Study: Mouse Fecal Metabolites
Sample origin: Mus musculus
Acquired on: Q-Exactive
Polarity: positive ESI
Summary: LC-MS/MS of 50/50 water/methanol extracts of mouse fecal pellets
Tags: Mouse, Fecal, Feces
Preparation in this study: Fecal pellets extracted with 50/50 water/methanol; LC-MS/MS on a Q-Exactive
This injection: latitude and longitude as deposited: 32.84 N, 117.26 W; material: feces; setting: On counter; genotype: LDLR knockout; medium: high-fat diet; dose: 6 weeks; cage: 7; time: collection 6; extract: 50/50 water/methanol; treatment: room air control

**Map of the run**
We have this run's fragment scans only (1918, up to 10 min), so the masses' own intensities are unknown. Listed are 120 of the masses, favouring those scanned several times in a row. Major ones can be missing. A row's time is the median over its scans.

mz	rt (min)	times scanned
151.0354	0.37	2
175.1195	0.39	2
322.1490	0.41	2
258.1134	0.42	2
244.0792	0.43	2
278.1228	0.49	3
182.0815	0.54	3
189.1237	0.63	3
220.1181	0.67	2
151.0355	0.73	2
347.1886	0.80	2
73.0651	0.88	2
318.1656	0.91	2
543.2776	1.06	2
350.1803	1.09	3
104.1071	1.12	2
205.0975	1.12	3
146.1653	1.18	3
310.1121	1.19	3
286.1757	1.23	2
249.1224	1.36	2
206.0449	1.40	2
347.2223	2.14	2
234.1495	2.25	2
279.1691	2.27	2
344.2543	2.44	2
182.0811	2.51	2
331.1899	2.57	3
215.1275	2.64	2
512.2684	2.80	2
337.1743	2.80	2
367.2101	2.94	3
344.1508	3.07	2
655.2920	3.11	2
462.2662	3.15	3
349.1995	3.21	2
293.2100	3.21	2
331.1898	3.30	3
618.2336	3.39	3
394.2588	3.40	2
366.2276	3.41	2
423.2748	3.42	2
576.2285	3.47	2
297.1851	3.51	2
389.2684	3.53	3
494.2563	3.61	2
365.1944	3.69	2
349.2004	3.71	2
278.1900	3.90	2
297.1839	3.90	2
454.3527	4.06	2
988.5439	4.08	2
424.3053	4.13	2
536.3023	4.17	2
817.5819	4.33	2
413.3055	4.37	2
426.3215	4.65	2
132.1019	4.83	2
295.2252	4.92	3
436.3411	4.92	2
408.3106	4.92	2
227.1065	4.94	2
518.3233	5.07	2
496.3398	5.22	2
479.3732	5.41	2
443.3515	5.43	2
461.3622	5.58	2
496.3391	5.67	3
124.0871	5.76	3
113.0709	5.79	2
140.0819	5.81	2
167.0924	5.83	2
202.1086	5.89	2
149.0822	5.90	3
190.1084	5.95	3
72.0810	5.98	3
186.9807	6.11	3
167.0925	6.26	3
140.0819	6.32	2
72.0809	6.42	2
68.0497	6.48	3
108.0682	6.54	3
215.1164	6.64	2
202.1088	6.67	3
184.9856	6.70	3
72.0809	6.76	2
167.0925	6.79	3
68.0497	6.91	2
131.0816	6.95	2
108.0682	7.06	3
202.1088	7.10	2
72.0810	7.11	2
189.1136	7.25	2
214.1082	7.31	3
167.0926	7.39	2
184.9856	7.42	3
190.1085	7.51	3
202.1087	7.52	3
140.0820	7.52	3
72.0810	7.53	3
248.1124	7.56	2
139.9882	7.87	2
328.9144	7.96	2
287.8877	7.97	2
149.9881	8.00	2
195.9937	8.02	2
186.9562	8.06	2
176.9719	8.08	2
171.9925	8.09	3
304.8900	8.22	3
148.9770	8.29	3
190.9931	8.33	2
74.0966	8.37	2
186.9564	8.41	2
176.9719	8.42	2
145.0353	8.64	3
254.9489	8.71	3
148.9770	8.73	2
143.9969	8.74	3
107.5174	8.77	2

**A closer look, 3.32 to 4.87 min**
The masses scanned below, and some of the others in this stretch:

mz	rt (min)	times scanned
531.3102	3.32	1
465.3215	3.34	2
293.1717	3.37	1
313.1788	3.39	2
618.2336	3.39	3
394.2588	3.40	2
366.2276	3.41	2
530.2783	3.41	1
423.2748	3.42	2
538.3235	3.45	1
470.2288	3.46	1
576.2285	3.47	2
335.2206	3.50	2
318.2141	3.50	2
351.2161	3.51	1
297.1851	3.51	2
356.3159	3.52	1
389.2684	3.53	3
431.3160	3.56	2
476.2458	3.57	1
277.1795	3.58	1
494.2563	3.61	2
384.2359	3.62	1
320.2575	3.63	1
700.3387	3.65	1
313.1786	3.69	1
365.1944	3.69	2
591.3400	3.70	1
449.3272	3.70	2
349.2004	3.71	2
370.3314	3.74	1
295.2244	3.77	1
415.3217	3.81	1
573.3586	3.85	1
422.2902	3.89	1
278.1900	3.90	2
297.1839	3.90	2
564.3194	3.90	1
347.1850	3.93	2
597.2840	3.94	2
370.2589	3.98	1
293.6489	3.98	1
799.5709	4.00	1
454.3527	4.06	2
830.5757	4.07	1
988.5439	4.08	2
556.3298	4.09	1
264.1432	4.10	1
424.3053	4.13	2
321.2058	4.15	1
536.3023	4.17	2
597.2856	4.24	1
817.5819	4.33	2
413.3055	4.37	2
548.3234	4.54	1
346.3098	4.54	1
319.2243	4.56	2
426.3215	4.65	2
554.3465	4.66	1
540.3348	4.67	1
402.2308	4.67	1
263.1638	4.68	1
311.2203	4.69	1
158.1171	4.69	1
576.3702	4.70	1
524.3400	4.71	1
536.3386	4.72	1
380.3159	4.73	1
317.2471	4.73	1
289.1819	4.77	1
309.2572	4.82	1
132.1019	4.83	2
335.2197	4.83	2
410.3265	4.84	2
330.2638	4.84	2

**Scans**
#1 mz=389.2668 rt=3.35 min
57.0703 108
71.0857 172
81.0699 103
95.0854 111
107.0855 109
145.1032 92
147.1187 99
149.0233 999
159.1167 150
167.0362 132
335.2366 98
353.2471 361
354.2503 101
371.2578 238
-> Ion C24H37O4+, likely [M+H]+ of C24H36O4; structure open. Likely class: Steroids and steroid derivatives.
Annotated peaks:
  57.0703 = C4H9+
  71.0857 = C5H11+
  81.0699 = C6H9+
  95.0854 = C7H11+
  107.0855 = C8H11+
  149.0233 = C8H5O3+
  159.1167 = C12H15+
  335.2366 = C24H31O+
  353.2471 = C24H33O2+
  371.2578 = C24H35O3+
Structure candidates for C24H36O4 [M+H]+, most likely first:
  3,12-Diketocholanic acid, CC(CCC(=O)O)C1CCC2C3CCC4CC(=O)CCC4(C)C3CC(=O)C12C: 0.06
  CC(=O)OC1CCC2(C)C(CC=C3C2CCC2(C)C3CCC2C(C)C(=O)O)C1: 0.06
  something else: 0.88

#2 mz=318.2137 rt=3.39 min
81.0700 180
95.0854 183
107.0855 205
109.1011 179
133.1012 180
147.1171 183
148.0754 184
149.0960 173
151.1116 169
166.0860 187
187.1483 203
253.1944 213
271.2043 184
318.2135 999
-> Ion formula C20H29O3+; adduct and structure open. The selected precursor is its M+1 isotope peak.

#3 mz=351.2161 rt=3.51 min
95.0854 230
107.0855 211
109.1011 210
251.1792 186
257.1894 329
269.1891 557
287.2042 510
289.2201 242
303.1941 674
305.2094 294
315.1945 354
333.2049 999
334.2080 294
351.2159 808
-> Ion C20H31O5+, likely [M+H]+ of C20H30O5; structure open.
Annotated peaks:
  95.0854 = C7H11+
  107.0855 = C8H11+
  109.1011 = C8H13+
  251.1792 = C19H23+
  257.1894 = C18H25O+
  269.1891 = C19H25O+
  303.1941 = C19H27O3+
  305.2094 = C19H29O3+
  315.1945 = C20H27O3+
  333.2049 = C20H29O4+
  351.2159 = precursor

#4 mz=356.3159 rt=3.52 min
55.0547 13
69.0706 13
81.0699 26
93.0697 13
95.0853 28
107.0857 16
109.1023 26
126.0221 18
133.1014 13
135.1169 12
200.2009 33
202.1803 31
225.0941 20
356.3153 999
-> Ion formula C21H42NO3+; adduct and structure open.
Annotated peaks:
  55.0547 = C4H7+
  69.0706 = C5H9+
  81.0699 = C6H9+
  93.0697 = C7H9+
  95.0853 = C7H11+
  107.0857 = C8H11+
  133.1014 = C10H13+
  135.1169 = C10H15+
  200.2009 = C12H26NO+
  202.1803 = C11H24NO2+
  356.3153 = precursor

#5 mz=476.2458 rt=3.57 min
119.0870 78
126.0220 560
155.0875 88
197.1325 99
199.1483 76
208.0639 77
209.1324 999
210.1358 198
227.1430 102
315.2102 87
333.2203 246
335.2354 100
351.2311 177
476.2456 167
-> Ion formula C26H38NO5S+; adduct and structure open.
Annotated peaks:
  126.0220 = C2H8NO3S+
  197.1325 = C15H17+
  199.1483 = C15H19+
  208.0639 = C7H14NO4S+
  209.1324 = C16H17+
  227.1430 = C16H19O+
  315.2102 = C24H27+
  333.2203 = C24H29O+
  335.2354 = C24H31O+
  351.2311 = C24H31O2+
  476.2456 = precursor

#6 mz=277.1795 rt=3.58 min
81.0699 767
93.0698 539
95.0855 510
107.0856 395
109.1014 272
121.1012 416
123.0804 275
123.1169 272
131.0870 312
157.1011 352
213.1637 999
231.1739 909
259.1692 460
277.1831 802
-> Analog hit: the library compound | C=C1CCC2C(C)(C(=O)O)CCCC2(C)C1CCC(=CCO)CO | [M+H-H2O]+ | delta -42.0470 | -C3H6. Ion formula C17H25O3+. The formula is firmer than the structure.
Annotated peaks:
  81.0699 = C6H9+
  93.0698 = C7H9+
  95.0855 = C7H11+
  107.0856 = C8H11+
  109.1014 = C8H13+
  121.1012 = C9H13+
  123.0804 = C8H11O+
  123.1169 = C9H15+
  157.1011 = C12H13+
  213.1637 = C16H21+
  231.1739 = C16H23O+
  259.1692 = C17H23O2+

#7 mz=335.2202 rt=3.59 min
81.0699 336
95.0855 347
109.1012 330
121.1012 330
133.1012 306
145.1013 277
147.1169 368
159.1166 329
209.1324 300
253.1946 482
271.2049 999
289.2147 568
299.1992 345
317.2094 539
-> Ion C20H31O4+, likely [M+H]+ of C20H30O4; structure open.
Annotated peaks:
  81.0699 = C6H9+
  95.0855 = C7H11+
  109.1012 = C8H13+
  121.1012 = C9H13+
  133.1012 = C10H13+
  145.1013 = C11H13+
  147.1169 = C11H15+
  159.1166 = C12H15+
  253.1946 = C19H25+
  271.2049 = C19H27O+
  289.2147 = C19H29O2+
  299.1992 = C20H27O2+
  317.2094 = C20H29O3+
Structure candidates for C20H30O4 [M+H]+, most likely first:
  C=CC1(C)CC(O)C2(CCC3C(C)(C(=O)O)CCCC3(C)C2=O)C1: 0.09
  8alpha-8-Hydroxy-12-oxo-13-abieten-18-oic acid, CC(C)C1=CC2(O)CCC3C(C)(C(=O)O)CCCC3(C)C2CC1=O: 0.07
  something else: 0.84

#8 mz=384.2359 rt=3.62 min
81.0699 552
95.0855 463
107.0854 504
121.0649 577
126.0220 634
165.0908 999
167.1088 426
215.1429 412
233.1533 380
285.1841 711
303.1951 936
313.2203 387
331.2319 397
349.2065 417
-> Ion formula C20H34NO6+; adduct and structure open.
Annotated peaks:
  81.0699 = C6H9+
  95.0855 = C7H11+
  107.0854 = C8H11+
  121.0649 = C8H9O+
  165.0908 = C10H13O2+
  233.1533 = C15H21O2+
  285.1841 = C19H25O2+
  303.1951 = C19H27O3+

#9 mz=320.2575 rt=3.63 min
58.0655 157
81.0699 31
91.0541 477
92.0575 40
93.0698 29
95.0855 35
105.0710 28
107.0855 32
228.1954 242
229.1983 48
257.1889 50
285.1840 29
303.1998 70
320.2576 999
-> Ion C20H34NO2+, likely [M]+ of C20H34NO2; structure open.
Annotated peaks:
  58.0655 = C3H8N+
  81.0699 = C6H9+
  91.0541 = C7H7+
  93.0698 = C7H9+
  95.0855 = C7H11+
  107.0855 = C8H11+
  228.1954 = C13H26NO2+
  257.1889 = C18H25O+
  320.2576 = precursor
Structure candidates for C20H34NO2 [M]+, most likely first:
  C[N+](C)(CCCCCCCCCCC(=O)O)Cc1ccccc1 (in silico): 0.17
  something else: 0.83

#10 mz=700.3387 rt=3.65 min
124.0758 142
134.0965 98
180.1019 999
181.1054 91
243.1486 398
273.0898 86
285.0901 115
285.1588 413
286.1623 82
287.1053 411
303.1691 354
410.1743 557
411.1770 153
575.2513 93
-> Ion C35H50N5O8S+, likely [M+H]+ of C35H49N5O8S; structure open. Likely class: Tetrapyrroles and derivatives.
Annotated peaks:
  124.0758 = C7H10NO+
  134.0965 = C9H12N+
  180.1019 = C10H14NO2+
  243.1486 = C15H19N2O+
  303.1691 = C17H23N2O3+
  410.1743 = C19H28N3O5S+
  575.2513 = C28H39N4O7S+
Structure candidates for C35H49N5O8S [M+H]+, most likely first:
  CCC1=C(C)C(Cc2[nH]c(Cc3[nH]c(CC4NC(=O)C(C)=C4CC)c(C)c3CCC(=O)O)c(CCC(=O)NCCS(=O)(=O)O)c2C)NC1=O (in silico): 0.06
  CCC1=C(C)C(Cc2[nH]c(Cc3[nH]c(CC4NC(=O)C(C)=C4CC)c(C)c3CCC(=O)NCCS(=O)(=O)O)c(CCC(=O)O)c2C)NC1=O (in silico): 0.05
  something else: 0.89

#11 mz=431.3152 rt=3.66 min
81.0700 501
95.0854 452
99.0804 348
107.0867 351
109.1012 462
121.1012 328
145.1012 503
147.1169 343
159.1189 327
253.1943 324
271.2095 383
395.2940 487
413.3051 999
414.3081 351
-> Ion formula C27H43O4+; adduct and structure open.
Annotated peaks:
  81.0700 = C6H9+
  95.0854 = C7H11+
  99.0804 = C6H11O+
  109.1012 = C8H13+
  121.1012 = C9H13+
  145.1012 = C11H13+
  147.1169 = C11H15+
  253.1943 = C19H25+
  395.2940 = C27H39O2+
  413.3051 = C27H41O3+

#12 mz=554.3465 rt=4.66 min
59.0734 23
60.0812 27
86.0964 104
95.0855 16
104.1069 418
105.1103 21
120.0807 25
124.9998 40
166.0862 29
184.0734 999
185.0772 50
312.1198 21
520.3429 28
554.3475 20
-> A weak lead: PC 18:0;O, C26H52NO9P, [M+H]+.
Annotated peaks:
  86.0964 = C5H12N+
  104.1069 = C5H14NO+
  184.0734 = C5H15NO4P+
  554.3475 = precursor

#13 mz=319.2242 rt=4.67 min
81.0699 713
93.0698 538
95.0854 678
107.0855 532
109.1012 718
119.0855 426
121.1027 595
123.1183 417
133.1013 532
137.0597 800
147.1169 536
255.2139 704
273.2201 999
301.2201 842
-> Mass differences fit CH2O2 to 273.2201. Small ions: 119.0855 C9H11+, 109.1012 C8H13+, 107.0855 C8H11+, 95.0854 C7H11+, 93.0698 C7H9+, 81.0699 C6H9+.

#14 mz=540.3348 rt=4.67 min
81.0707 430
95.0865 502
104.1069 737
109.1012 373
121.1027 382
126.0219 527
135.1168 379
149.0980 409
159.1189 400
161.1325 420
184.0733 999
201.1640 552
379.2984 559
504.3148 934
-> Mass differences fit 2 H2O to 504.3148. Small ions: 161.1325 C12H17+, 135.1168 C10H15+, 109.1012 C8H13+, 104.1069 C5H14NO+, 95.0865 C7H11+, 81.0707 C6H9+. Possible markers: 104.1069 (choline). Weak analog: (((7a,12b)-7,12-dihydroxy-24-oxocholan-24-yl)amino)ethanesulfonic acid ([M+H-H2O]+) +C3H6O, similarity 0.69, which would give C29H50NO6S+.

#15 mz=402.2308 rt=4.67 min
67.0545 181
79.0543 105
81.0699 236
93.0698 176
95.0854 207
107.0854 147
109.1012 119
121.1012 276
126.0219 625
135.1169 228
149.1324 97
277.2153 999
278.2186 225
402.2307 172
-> A weak lead: FA 18:3;O amide of taurine, C20H35NO5S, [M+H]+.
Annotated peaks:
  67.0545 = C5H7+
  79.0543 = C6H7+
  81.0699 = C6H9+
  93.0698 = C7H9+
  95.0854 = C7H11+
  107.0854 = C8H11+
  109.1012 = C8H13+
  121.1012 = C9H13+
  126.0219 = C2H8NO3S+
  135.1169 = C10H15+
  149.1324 = C11H17+
  277.2153 = C18H29O2+
  402.2307 = precursor

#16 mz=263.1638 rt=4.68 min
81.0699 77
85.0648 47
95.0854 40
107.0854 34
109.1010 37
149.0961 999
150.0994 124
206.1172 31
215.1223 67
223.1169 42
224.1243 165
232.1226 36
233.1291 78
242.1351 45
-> Ion C16H23O3+, likely [M+H]+ of C16H22O3; structure open.
Annotated peaks:
  81.0699 = C6H9+
  85.0648 = C5H9O+
  149.0961 = C10H13O+

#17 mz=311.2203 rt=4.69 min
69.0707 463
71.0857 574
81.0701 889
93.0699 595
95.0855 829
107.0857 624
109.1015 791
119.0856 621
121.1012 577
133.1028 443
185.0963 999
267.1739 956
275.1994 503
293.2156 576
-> Ion formula C18H31O4+; adduct and structure open.
Annotated peaks:
  69.0707 = C5H9+
  71.0857 = C5H11+
  81.0701 = C6H9+
  93.0699 = C7H9+
  95.0855 = C7H11+
  107.0857 = C8H11+
  109.1015 = C8H13+
  119.0856 = C9H11+
  121.1012 = C9H13+
  275.1994 = C18H27O2+

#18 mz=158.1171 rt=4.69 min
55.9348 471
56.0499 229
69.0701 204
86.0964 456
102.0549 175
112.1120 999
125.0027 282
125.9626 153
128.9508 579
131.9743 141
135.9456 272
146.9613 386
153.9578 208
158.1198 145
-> Ion C8H16NO2+, likely [M+H]+ of C8H15NO2; structure open. Much of the strong signal is not assigned to this ion.

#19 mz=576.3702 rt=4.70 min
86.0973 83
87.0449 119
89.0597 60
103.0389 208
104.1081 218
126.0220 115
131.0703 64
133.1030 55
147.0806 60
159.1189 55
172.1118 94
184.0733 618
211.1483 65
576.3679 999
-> Small ions: 172.1118 C12H14N+, 104.1081 C5H14NO+, 103.0389 C4H7O3+, 89.0597 C4H9O2+, 87.0449 C4H7O2+, 86.0973 C5H12N+. Possible markers: 104.1081 (choline).

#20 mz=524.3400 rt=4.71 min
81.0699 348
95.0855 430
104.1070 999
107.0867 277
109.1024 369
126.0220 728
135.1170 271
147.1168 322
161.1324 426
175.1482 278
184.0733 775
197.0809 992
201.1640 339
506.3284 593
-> Mass differences fit H2O to 506.3284. Small ions: 161.1324 C12H17+, 147.1168 C11H15+, 135.1170 C10H15+, 104.1070 C5H14NO+, 95.0855 C7H11+, 81.0699 C6H9+. Possible markers: 104.1070 (choline). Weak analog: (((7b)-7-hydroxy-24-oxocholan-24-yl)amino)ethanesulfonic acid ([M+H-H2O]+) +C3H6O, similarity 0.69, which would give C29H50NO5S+.

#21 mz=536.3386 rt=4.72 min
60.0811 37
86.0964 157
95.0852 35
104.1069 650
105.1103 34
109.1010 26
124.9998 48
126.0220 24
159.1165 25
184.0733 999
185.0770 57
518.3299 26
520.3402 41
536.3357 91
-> Appears at about the same time as scan 12, and the two masses fit one molecule, C26H52NO9P, as [M+H]+ there and [M+H-H2O]+ here. Going by this scan only: A weak lead: LPC 18:2;O, C26H50NO8P, [M+H]+.
Annotated peaks:
  86.0964 = C5H12N+
  104.1069 = C5H14NO+
  124.9998 = C2H6O4P+
  184.0733 = C5H15NO4P+
  536.3357 = precursor

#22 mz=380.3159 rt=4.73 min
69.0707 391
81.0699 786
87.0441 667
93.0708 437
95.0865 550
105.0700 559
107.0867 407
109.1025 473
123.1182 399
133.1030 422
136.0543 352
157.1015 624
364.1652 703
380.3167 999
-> Best ion formula, uncertain: C23H42NO3+.

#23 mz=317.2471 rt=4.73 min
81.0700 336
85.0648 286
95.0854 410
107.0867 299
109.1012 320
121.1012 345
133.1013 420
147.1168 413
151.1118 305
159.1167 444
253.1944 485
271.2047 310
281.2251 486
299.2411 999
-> Ion formula C21H33O2+; adduct and structure open.
Annotated peaks:
  81.0700 = C6H9+
  85.0648 = C5H9O+
  95.0854 = C7H11+
  109.1012 = C8H13+
  121.1012 = C9H13+
  133.1013 = C10H13+
  147.1168 = C11H15+
  151.1118 = C10H15O+
  159.1167 = C12H15+
  253.1944 = C19H25+
  271.2047 = C19H27O+
  281.2251 = C21H29+

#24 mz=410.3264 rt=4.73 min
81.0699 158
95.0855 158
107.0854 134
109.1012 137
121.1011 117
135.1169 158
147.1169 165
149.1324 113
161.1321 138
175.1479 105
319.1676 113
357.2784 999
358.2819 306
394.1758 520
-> Tentatively ChenoDeoxyCholic acid, CC(CCC(=O)O)C1CCC2C3C(O)CC4CC(O)CCC4(C)C3CCC12C or a related isomer (C24H40O4, [M+NH4]+). Likely class: Steroids and steroid derivatives.
Annotated peaks:
  81.0699 = C6H9+
  95.0855 = C7H11+
  107.0854 = C8H11+
  109.1012 = C8H13+
  121.1011 = C9H13+
  135.1169 = C10H15+
  147.1169 = C11H15+
  149.1324 = C11H17+
  161.1321 = C12H17+
  175.1479 = C13H19+
  357.2784 = C24H37O2+

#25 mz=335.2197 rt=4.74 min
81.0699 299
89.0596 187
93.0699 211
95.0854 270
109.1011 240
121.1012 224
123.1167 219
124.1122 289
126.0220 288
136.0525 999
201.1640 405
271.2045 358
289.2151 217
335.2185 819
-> Mass differences fit CH2O2 to 289.2151, CH2O2 + H2O to 271.2045. Small ions: 124.1122 C8H14N+, 123.1167 C9H15+, 121.1012 C9H13+, 109.1011 C8H13+, 95.0854 C7H11+, 93.0699 C7H9+, 89.0596 C4H9O2+, 81.0699 C6H9+. Possible markers: 89.0596 (polyethylene glycol unit).

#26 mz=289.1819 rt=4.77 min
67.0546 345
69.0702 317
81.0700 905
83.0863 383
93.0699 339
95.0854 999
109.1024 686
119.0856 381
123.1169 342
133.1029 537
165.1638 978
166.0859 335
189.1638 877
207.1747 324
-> Small ions: 165.1638 C12H21+, 123.1169 C9H15+, 119.0856 C9H11+, 95.0854 C7H11+, 93.0699 C7H9+, 83.0863 C6H11+, 81.0700 C6H9+, 69.0702 C5H9+, 67.0546 C5H7+. Formula candidates: C15H29O3S+ 0.23.

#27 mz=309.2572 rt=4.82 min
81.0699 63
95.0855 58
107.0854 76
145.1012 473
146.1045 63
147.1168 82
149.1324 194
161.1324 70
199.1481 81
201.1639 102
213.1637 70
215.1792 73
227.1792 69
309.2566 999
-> Best ion formula, uncertain: C23H33+.
Annotated peaks:
  81.0699 = C6H9+
  95.0855 = C7H11+
  107.0854 = C8H11+
  145.1012 = C11H13+
  147.1168 = C11H15+
  149.1324 = C11H17+
  161.1324 = C12H17+
  199.1481 = C15H19+
  201.1639 = C15H21+
  213.1637 = C16H21+
  215.1792 = C16H23+
  227.1792 = C17H23+
  309.2566 = precursor

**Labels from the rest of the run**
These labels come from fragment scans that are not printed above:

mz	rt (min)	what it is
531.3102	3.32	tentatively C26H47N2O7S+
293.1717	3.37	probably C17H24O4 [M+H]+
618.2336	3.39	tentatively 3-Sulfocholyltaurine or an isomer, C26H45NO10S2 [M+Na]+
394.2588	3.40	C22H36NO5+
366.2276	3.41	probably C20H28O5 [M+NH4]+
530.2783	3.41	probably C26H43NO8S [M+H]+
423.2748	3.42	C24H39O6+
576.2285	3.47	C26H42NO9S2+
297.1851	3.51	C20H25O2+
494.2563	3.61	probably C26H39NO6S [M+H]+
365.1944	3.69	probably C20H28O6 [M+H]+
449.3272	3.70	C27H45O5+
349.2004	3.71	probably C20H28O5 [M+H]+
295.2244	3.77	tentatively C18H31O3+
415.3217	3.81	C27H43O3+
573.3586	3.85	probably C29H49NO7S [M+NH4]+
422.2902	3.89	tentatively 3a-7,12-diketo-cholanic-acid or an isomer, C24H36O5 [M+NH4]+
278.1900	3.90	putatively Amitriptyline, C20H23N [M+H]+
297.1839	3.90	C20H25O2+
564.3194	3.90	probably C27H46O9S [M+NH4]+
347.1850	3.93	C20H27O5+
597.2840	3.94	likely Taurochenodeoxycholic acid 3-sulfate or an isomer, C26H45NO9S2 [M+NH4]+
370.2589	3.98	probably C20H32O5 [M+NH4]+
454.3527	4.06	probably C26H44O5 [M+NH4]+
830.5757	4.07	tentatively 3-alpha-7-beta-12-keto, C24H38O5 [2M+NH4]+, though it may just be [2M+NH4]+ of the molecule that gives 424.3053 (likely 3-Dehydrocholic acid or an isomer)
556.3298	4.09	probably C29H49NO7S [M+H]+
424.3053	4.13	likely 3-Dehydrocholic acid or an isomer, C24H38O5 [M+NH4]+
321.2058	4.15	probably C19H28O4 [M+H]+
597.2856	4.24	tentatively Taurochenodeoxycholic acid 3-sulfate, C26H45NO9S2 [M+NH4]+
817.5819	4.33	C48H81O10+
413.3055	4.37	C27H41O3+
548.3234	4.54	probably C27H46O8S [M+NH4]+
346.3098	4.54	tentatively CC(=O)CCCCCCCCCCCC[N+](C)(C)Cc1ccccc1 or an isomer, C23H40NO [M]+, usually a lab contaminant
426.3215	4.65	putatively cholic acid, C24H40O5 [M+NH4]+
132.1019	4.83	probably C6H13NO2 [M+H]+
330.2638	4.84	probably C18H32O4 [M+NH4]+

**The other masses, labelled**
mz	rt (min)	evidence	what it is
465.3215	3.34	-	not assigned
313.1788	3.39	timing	probably [M+H-2H2O]+ of the molecule that gives 366.2276 (C20H28O5)
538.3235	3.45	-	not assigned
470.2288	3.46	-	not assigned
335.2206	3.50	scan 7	probably C20H30O4 [M+H]+
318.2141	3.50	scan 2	perhaps an isotope peak of C20H29O3+
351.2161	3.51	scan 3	probably C20H30O5 [M+H]+
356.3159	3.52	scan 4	C21H42NO3+
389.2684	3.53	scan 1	probably C24H36O4 [M+H]+
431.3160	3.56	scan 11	C27H43O4+
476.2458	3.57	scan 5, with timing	probably [M+H-H2O]+ of the molecule that gives 494.2563 (C26H39NO6S)
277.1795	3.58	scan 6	C17H25O3+
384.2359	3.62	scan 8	C20H34NO6+
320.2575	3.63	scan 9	probably C20H34NO2 [M]+
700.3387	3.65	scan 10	probably C35H49N5O8S [M+H]+
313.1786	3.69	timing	probably [M+H-2H2O]+ of the molecule that gives 349.2004 (C20H28O5)
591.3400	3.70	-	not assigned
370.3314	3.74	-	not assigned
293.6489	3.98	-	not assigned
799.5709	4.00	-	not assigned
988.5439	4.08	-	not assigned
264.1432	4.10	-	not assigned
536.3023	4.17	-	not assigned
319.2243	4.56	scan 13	not assigned
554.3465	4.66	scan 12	tentatively PC 18:0;O, C26H52NO9P [M+H]+
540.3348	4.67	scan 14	not assigned
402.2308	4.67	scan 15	tentatively FA 18:3;O amide of taurine, C20H35NO5S [M+H]+
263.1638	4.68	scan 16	probably C16H22O3 [M+H]+
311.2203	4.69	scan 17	C18H31O4+
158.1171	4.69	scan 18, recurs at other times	probably C8H15NO2 [M+H]+ (the spectrum may be mixed) (perhaps background, or a peak's tail)
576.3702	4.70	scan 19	not assigned
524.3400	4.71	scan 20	not assigned
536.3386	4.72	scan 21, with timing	tentatively LPC 18:2;O, C26H50NO8P [M+H]+, though it may just be [M+H-H2O]+ of the molecule that gives 554.3465 (tentatively PC 18:0;O)
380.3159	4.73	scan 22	tentatively C23H42NO3+
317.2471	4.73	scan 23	C21H33O2+
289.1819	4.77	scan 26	not assigned
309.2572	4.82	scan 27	tentatively C23H33+
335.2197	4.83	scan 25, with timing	probably [M+Na]+ of the molecule that gives 330.2638 (C18H32O4)
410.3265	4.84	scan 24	tentatively ChenoDeoxyCholic acid or an isomer, C24H40O4 [M+NH4]+

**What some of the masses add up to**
- At 3.41 min, 2 masses probably come from one molecule, C20H28O5: 366.2276 [M+NH4]+ and 313.1788 [M+H-2H2O]+.
- At 3.61 min, 2 masses probably come from one molecule, C26H39NO6S: 494.2563 [M+H]+ and 476.2458 [M+H-H2O]+.
- At 3.71 min, 2 masses probably come from one molecule, C20H28O5: 349.2004 [M+H]+ and 313.1786 [M+H-2H2O]+.
- At 4.84 min, 2 masses probably come from one molecule, C18H32O4: 330.2638 [M+NH4]+ and 335.2197 [M+Na]+.